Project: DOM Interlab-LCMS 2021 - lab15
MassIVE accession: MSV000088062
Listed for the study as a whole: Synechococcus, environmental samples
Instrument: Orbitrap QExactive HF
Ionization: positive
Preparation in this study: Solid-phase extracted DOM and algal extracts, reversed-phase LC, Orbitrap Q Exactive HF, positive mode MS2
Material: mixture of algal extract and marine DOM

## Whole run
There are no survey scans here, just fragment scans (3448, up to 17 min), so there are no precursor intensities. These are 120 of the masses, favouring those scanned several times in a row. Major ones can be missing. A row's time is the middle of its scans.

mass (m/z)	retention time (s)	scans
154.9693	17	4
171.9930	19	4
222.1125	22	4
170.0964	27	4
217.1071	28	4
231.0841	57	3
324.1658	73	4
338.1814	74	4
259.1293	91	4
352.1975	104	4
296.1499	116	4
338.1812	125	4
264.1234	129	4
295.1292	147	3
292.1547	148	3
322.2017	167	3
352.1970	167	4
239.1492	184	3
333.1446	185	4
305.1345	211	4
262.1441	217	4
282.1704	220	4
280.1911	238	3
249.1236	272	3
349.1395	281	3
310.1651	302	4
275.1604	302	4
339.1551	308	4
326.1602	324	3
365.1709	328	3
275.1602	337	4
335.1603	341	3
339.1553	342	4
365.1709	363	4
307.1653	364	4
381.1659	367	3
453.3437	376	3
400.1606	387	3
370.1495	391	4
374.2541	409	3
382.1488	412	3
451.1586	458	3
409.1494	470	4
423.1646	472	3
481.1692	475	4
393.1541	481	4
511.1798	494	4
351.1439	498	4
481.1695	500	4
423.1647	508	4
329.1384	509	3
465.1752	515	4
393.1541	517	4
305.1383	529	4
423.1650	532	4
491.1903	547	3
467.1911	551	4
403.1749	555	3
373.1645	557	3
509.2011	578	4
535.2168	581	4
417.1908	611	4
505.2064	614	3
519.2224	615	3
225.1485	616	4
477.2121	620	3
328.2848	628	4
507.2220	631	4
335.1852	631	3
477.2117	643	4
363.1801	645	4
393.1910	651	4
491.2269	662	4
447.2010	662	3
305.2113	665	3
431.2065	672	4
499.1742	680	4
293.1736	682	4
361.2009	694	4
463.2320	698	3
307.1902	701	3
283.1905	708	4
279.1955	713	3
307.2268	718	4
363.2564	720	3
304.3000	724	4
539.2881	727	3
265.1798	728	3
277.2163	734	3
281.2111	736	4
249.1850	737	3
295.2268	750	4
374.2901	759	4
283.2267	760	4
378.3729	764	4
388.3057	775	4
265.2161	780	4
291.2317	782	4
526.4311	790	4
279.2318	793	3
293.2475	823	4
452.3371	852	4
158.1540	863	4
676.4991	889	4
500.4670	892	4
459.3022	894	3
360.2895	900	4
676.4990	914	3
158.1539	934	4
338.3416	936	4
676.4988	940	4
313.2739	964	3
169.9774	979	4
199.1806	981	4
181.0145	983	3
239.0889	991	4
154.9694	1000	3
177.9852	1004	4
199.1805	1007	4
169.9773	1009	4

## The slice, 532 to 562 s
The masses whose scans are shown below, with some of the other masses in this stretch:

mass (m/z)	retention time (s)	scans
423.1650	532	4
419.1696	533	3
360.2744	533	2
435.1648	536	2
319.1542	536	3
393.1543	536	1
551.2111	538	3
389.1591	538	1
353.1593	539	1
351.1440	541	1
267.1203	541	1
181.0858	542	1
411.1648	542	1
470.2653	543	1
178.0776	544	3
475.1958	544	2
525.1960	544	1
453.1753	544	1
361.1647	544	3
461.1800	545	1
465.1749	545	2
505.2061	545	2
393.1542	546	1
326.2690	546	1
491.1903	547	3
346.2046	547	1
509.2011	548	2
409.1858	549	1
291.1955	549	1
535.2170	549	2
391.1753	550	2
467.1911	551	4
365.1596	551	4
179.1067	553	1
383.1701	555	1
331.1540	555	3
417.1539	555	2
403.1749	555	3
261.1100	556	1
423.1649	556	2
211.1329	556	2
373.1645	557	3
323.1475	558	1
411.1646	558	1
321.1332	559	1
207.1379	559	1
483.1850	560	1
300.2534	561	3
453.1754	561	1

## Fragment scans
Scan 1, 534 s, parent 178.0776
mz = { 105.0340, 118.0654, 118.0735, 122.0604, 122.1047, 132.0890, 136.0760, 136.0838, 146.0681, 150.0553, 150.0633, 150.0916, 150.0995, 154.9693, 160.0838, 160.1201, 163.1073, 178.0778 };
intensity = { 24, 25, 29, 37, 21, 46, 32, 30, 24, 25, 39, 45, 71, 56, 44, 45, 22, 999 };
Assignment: Unknown.

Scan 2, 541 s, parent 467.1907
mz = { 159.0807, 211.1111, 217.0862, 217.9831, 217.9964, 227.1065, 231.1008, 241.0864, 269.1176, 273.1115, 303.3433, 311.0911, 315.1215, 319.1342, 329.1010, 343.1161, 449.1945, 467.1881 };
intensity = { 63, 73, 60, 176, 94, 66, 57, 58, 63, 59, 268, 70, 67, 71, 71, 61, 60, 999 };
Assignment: Unknown.

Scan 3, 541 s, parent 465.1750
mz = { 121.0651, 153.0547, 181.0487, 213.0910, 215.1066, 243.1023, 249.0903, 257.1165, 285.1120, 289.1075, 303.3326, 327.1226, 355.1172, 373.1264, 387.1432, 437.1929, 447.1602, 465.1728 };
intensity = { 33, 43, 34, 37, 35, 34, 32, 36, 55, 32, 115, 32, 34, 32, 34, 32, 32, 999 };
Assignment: Mass differences fit C6H12O6 to 285.1120. Small ions: 153.0547 C8H9O3+, 121.0651 C8H9O+.

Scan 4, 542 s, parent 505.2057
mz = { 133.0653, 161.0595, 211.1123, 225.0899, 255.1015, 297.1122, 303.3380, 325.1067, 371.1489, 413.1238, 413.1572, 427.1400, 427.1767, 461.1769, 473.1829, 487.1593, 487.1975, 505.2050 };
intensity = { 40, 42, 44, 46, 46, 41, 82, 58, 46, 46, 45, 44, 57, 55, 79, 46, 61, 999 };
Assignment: Ion formula probably C26H33O10+. This scan alone may not settle the call. Estimated probability 0.76.
Peak assignments: 505.2050 precursor | 487.1975 C26H31O9+ loss of H2O | 473.1829 C25H29O9+ loss of CH4O | 427.1767 C24H27O7+ loss of C2H6O3 | 427.1400 C23H23O8+ | 371.1489 C21H23O6+ loss of C5H10O4 | 325.1067 C19H17O5+ loss of C7H16O5 | 297.1122 C18H17O4+ | 255.1015 C16H15O3+ | 211.1123 C15H15O+ | 161.0595 C10H9O2+ | 133.0653 C9H9O+

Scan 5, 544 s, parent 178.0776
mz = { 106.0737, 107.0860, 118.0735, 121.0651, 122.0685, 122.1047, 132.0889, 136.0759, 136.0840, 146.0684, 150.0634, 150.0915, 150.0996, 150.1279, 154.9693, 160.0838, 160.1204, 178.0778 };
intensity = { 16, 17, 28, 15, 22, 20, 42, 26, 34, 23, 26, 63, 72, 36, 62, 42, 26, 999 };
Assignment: No confident match or formula.

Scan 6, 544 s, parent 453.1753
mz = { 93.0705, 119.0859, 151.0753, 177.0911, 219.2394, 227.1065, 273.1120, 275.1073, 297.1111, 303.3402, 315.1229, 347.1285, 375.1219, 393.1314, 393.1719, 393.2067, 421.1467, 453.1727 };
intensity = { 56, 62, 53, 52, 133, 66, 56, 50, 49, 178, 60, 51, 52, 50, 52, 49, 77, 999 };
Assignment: Mass differences fit C6H12O6 to 273.1120. Small ions: 119.0859 C9H11+, 93.0705 C7H9+.

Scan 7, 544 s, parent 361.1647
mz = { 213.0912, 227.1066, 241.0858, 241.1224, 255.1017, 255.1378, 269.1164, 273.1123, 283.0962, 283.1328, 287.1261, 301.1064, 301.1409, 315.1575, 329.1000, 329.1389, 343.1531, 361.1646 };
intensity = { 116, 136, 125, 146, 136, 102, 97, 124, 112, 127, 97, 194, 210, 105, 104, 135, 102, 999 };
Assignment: C20H25O6+; most likely C20H24O6 as [M+H]+. No structure assigned. Estimated probability 0.72.
Peak assignments: 361.1646 precursor | 329.1389 C19H21O5+ loss of CH4O | 301.1064 C17H17O5+ loss of C3H8O | 283.1328 C18H19O3+ loss of C2H6O3 | 283.0962 C17H15O4+ | 273.1123 C16H17O4+ loss of C4H8O2 | 255.1378 C17H19O2+ loss of C3H6O4 | 255.1017 C16H15O3+ loss of C4H10O3 | 241.1224 C16H17O2+ loss of C4H8O4 | 241.0858 C15H13O3+ loss of C5H12O3 | 227.1066 C15H15O2+ loss of C5H10O4 | 213.0912 C14H13O2+ loss of C6H12O4

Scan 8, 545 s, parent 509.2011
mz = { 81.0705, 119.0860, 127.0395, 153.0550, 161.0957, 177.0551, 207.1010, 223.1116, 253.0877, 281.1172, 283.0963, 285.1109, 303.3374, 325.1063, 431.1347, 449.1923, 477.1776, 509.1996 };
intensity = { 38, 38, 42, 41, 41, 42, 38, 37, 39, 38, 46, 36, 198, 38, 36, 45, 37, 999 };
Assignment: Small ions: 153.0550 C8H9O3+, 127.0395 C6H7O3+, 119.0860 C9H11+, 81.0705 C6H9+.

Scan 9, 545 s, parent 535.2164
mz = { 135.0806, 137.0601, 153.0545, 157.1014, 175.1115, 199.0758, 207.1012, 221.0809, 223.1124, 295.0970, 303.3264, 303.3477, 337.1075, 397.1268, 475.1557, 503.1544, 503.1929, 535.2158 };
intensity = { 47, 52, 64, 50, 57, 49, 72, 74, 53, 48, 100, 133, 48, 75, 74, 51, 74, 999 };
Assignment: Ion formula probably C27H35O11+. This scan alone may not settle the call. Estimated probability 0.75.
Peak assignments: 535.2158 precursor | 503.1929 C26H31O10+ loss of CH4O | 295.0970 C18H15O4+ | 223.1124 C16H15O+ | 221.0809 C12H13O4+ | 207.1012 C12H15O3+ | 199.0758 C13H11O2+ | 175.1115 C12H15O+ | 157.1014 C12H13+ | 153.0545 C8H9O3+ | 137.0601 C8H9O2+ | 135.0806 C9H11O+

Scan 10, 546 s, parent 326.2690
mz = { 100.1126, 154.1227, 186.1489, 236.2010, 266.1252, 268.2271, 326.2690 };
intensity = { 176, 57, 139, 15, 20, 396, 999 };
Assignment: The ion is C19H36NO3+. Estimated probability 0.99.
Peak assignments: 326.2690 precursor | 268.2271 C16H30NO2+ loss of C3H6O | 186.1489 C10H20NO2+ loss of C9H16O | 154.1227 C9H16NO+ loss of C10H20O2 | 100.1126 C6H14N+

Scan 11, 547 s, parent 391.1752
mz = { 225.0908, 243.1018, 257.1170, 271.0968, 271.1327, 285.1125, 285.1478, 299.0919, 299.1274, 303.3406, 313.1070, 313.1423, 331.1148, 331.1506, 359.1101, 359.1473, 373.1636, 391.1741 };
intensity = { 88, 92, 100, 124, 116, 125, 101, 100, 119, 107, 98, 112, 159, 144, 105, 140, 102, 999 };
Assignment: C21H27O7+; most likely C21H26O7 as [M+H]+. No structure assigned. Estimated probability 0.89.
Peak assignments: 391.1741 precursor | 313.1070 C18H17O5+ | 299.1274 C18H19O4+ loss of C3H8O3 | 285.1125 C17H17O4+ loss of C4H10O3 | 271.1327 C17H19O3+ loss of C4H8O4 | 271.0968 C16H15O4+ loss of C5H12O3 | 257.1170 C16H17O3+ loss of C5H10O4 | 243.1018 C15H15O3+ loss of C6H12O4 | 225.0908 C15H13O2+ loss of C6H14O5

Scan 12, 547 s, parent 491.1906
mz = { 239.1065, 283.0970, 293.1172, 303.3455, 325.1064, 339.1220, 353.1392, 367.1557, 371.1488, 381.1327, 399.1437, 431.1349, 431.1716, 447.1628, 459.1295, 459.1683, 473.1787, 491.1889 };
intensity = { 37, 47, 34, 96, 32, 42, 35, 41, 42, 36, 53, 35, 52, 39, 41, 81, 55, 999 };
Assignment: Mass differences fit C2H4O2 to 431.1716.

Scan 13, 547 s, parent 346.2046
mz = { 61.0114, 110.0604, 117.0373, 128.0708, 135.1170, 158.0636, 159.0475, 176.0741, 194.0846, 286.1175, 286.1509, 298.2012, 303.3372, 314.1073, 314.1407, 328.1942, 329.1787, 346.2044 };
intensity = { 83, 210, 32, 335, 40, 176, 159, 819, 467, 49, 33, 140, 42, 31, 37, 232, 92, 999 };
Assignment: Ion formula probably C17H32NO4S+. This scan alone may not settle the call. Estimated probability 0.83.
Peak assignments: 346.2044 precursor | 329.1787 C17H29O4S+ loss of NH3 | 328.1942 C17H30NO3S+ loss of H2O | 298.2012 C16H28NO4+ loss of CH4S | 194.0846 C7H16NO3S+ loss of C10H16O | 176.0741 C7H14NO2S+ loss of C10H18O2 | 159.0475 C7H11O2S+ loss of C10H21NO2 | 158.0636 C7H12NOS+ loss of C10H20O3 | 135.1170 C10H15+ | 128.0708 C6H10NO2+ | 110.0604 C6H8NO+ | 61.0114 C2H5S+

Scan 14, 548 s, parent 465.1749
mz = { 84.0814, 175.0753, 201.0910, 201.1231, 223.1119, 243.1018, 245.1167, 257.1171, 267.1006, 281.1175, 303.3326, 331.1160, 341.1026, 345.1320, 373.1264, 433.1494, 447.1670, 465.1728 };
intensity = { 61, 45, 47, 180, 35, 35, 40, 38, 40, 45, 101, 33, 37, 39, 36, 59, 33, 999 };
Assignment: Mass differences fit CH4O to 433.1494. Small ions: 84.0814 C5H10N+. Commonly read as 84.0814 (lysine or pipecolate immonium), though other structures fit.

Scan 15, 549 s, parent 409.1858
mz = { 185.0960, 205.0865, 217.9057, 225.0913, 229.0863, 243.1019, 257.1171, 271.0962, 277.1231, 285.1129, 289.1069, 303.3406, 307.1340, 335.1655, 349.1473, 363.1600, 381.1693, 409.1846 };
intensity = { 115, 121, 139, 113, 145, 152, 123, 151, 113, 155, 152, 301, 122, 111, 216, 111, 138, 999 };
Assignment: Ion formula probably C21H29O8+.

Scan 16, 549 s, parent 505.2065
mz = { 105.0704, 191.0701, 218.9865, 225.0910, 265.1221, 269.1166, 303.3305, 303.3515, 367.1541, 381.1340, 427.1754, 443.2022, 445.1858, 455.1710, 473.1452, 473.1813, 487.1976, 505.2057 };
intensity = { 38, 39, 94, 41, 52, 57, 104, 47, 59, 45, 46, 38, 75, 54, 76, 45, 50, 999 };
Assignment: Ion formula probably C26H33O10+. Estimated probability 0.67.
Peak assignments: 505.2057 precursor | 487.1976 C26H31O9+ loss of H2O | 473.1813 C25H29O9+ loss of CH4O | 455.1710 C25H27O8+ | 445.1858 C24H29O8+ loss of C2H4O2 | 427.1754 C24H27O7+ loss of C2H6O3 | 367.1541 C22H23O5+ loss of C4H10O5 | 265.1221 C18H17O2+ | 225.0910 C15H13O2+ | 191.0701 C11H11O3+ | 105.0704 C8H9+

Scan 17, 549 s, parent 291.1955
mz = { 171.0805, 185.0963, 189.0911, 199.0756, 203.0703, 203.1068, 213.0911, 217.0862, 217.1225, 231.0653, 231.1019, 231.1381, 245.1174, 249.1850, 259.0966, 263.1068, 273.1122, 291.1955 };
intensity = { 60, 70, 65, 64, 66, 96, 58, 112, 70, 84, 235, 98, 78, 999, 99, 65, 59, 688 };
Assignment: The ion is C18H27O3+. Estimated probability 0.92.
Peak assignments: 291.1955 precursor | 249.1850 C16H25O2+ loss of C2H2O | 231.1381 C15H19O2+ loss of C3H8O | 217.1225 C14H17O2+ loss of C4H10O | 203.1068 C13H15O2+ loss of C5H12O | 189.0911 C12H13O2+ loss of C6H14O

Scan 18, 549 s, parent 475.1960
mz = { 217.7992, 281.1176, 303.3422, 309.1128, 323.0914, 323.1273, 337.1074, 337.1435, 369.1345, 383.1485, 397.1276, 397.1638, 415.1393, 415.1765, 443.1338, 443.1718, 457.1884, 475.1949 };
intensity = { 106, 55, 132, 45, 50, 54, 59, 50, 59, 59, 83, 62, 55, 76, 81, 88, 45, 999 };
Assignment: Ion formula probably C25H31O9+. Estimated probability 0.78.
Peak assignments: 475.1949 precursor | 457.1884 C25H29O8+ loss of H2O | 443.1718 C24H27O8+ loss of CH4O | 415.1765 C23H27O7+ loss of C2H4O2 | 415.1393 C22H23O8+ loss of C3H8O | 397.1638 C23H25O6+ loss of C2H6O3 | 397.1276 C22H21O7+ | 383.1485 C22H23O6+ loss of C3H8O3 | 369.1345 C21H21O6+ loss of C4H10O3 | 337.1435 C21H21O4+ loss of C4H10O5 | 323.1273 C20H19O4+ loss of C5H12O5 | 309.1128 C19H17O4+ loss of C6H14O5 | 281.1176 C18H17O3+ loss of C7H14O6

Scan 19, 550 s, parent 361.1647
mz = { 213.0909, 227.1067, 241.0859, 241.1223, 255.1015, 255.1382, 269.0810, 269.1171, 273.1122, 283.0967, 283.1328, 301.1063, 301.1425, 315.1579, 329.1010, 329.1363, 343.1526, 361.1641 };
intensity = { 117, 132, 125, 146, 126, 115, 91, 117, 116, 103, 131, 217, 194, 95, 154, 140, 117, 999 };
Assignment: C20H25O6+; most likely C20H24O6 as [M+H]+. No structure assigned. Estimated probability 0.88.
Peak assignments: 361.1641 precursor | 283.1328 C18H19O3+ loss of C2H6O3 | 283.0967 C17H15O4+ | 273.1122 C16H17O4+ loss of C4H8O2 | 269.1171 C17H17O3+ loss of C3H8O3 | 255.1382 C17H19O2+ loss of C3H6O4 | 255.1015 C16H15O3+ loss of C4H10O3 | 241.1223 C16H17O2+ loss of C4H8O4 | 241.0859 C15H13O3+ loss of C5H12O3 | 227.1067 C15H15O2+ loss of C5H10O4 | 213.0909 C14H13O2+ loss of C6H12O4

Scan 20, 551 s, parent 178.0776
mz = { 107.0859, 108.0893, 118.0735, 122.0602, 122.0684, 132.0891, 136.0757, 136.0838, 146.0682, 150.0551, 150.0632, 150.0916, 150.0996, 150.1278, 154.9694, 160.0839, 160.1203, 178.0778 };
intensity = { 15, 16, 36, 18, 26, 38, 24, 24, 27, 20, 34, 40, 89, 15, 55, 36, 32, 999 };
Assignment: No confident match or formula.

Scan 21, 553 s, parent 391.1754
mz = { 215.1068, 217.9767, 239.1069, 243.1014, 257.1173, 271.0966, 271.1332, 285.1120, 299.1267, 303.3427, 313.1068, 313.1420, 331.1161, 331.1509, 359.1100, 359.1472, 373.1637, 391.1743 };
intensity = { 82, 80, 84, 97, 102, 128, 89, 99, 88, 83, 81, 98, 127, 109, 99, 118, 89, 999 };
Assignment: C21H27O7+; most likely C21H26O7 as [M+H]+. No structure assigned. Estimated probability 0.92.
Peak assignments: 391.1743 precursor | 313.1068 C18H17O5+ | 285.1120 C17H17O4+ loss of C4H10O3 | 271.1332 C17H19O3+ loss of C4H8O4 | 271.0966 C16H15O4+ loss of C5H12O3 | 257.1173 C16H17O3+ loss of C5H10O4 | 243.1014 C15H15O3+ loss of C6H12O4 | 239.1069 C16H15O2+ loss of C5H12O5 | 215.1068 C14H15O2+ loss of C7H12O5

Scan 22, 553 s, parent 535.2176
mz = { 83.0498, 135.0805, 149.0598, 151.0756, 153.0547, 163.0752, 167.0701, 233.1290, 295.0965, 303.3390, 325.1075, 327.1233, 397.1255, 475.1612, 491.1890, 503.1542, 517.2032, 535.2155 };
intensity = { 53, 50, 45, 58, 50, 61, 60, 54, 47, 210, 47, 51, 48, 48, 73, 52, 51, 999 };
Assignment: Ion formula probably C27H35O11+. Estimated probability 0.78.
Peak assignments: 535.2155 precursor | 475.1612 C24H27O10+ loss of C3H8O | 327.1233 C19H19O5+ | 325.1075 C19H17O5+ | 295.0965 C18H15O4+ | 167.0701 C9H11O3+ | 163.0752 C10H11O2+ | 153.0547 C8H9O3+ | 151.0756 C9H11O2+ | 149.0598 C9H9O2+ | 135.0805 C9H11O+ | 83.0498 C5H7O+

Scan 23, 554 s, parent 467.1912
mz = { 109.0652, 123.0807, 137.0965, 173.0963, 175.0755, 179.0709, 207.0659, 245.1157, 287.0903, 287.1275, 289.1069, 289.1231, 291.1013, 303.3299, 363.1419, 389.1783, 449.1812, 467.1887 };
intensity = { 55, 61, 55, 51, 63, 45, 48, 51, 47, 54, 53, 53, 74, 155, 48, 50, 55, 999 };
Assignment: Mass differences fit H2O to 449.1812, C6H12O6 to 287.1275. Small ions: 137.0965 C9H13O+, 123.0807 C8H11O+, 109.0652 C7H9O+.

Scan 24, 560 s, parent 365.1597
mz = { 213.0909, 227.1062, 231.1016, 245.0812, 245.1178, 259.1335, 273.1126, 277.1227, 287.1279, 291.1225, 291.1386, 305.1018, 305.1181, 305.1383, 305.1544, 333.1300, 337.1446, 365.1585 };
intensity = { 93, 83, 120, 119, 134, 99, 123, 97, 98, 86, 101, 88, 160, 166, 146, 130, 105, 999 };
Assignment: C19H25O7+; most likely C19H24O7 as [M+H]+. No structure assigned. Estimated probability 0.74.
Peak assignments: 365.1585 precursor | 305.1383 C17H21O5+ loss of C2H4O2 | 305.1018 C16H17O6+ loss of C3H8O | 291.1225 C16H19O5+ loss of C3H6O2 | 287.1279 C17H19O4+ loss of C2H6O3 | 273.1126 C16H17O4+ loss of C3H8O3 | 259.1335 C16H19O3+ loss of C3H6O4 | 245.1178 C15H17O3+ loss of C4H8O4 | 245.0812 C14H13O4+ loss of C5H12O3 | 231.1016 C14H15O3+ loss of C5H10O4 | 227.1062 C15H15O2+ loss of C4H10O5 | 213.0909 C14H13O2+ loss of C5H12O5

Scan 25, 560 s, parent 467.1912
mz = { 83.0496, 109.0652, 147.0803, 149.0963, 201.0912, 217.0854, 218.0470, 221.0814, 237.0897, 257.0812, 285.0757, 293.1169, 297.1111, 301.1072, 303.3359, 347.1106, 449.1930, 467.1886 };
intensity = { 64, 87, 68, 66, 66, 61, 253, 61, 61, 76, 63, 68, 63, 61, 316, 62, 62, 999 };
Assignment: Small ions: 149.0963 C10H13O+, 109.0652 C7H9O+, 83.0496 C5H7O+.

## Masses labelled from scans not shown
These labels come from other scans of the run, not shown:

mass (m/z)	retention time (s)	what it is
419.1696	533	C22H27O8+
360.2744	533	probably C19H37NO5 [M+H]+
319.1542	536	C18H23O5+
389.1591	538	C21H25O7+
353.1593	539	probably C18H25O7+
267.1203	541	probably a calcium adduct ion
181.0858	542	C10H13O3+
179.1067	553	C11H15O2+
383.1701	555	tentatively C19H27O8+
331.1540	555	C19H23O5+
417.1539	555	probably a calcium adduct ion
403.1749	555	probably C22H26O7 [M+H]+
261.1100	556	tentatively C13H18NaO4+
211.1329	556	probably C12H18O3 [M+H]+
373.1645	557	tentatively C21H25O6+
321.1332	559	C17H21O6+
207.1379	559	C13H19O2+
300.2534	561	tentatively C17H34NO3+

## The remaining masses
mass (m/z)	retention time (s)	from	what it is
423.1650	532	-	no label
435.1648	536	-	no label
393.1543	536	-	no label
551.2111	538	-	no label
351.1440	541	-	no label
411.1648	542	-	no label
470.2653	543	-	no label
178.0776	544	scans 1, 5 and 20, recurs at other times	no label (perhaps background, or a peak's tail)
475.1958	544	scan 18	tentatively C25H31O9+
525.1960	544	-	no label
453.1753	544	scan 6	no label
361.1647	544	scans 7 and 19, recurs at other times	probably C20H24O6 [M+H]+ (perhaps background, or a peak's tail)
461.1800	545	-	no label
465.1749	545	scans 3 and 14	no label
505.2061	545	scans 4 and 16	tentatively C26H33O10+
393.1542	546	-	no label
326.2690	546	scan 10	C19H36NO3+
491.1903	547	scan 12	no label
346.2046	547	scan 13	tentatively C17H32NO4S+
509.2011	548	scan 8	no label
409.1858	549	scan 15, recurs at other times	tentatively C21H29O8+ (perhaps background, or a peak's tail)
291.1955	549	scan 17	C18H27O3+
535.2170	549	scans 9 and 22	tentatively C27H35O11+
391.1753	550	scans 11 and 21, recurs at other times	probably C21H26O7 [M+H]+ (perhaps background, or a peak's tail)
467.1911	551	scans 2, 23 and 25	no label
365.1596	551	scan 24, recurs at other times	probably C19H24O7 [M+H]+ (perhaps background, or a peak's tail)
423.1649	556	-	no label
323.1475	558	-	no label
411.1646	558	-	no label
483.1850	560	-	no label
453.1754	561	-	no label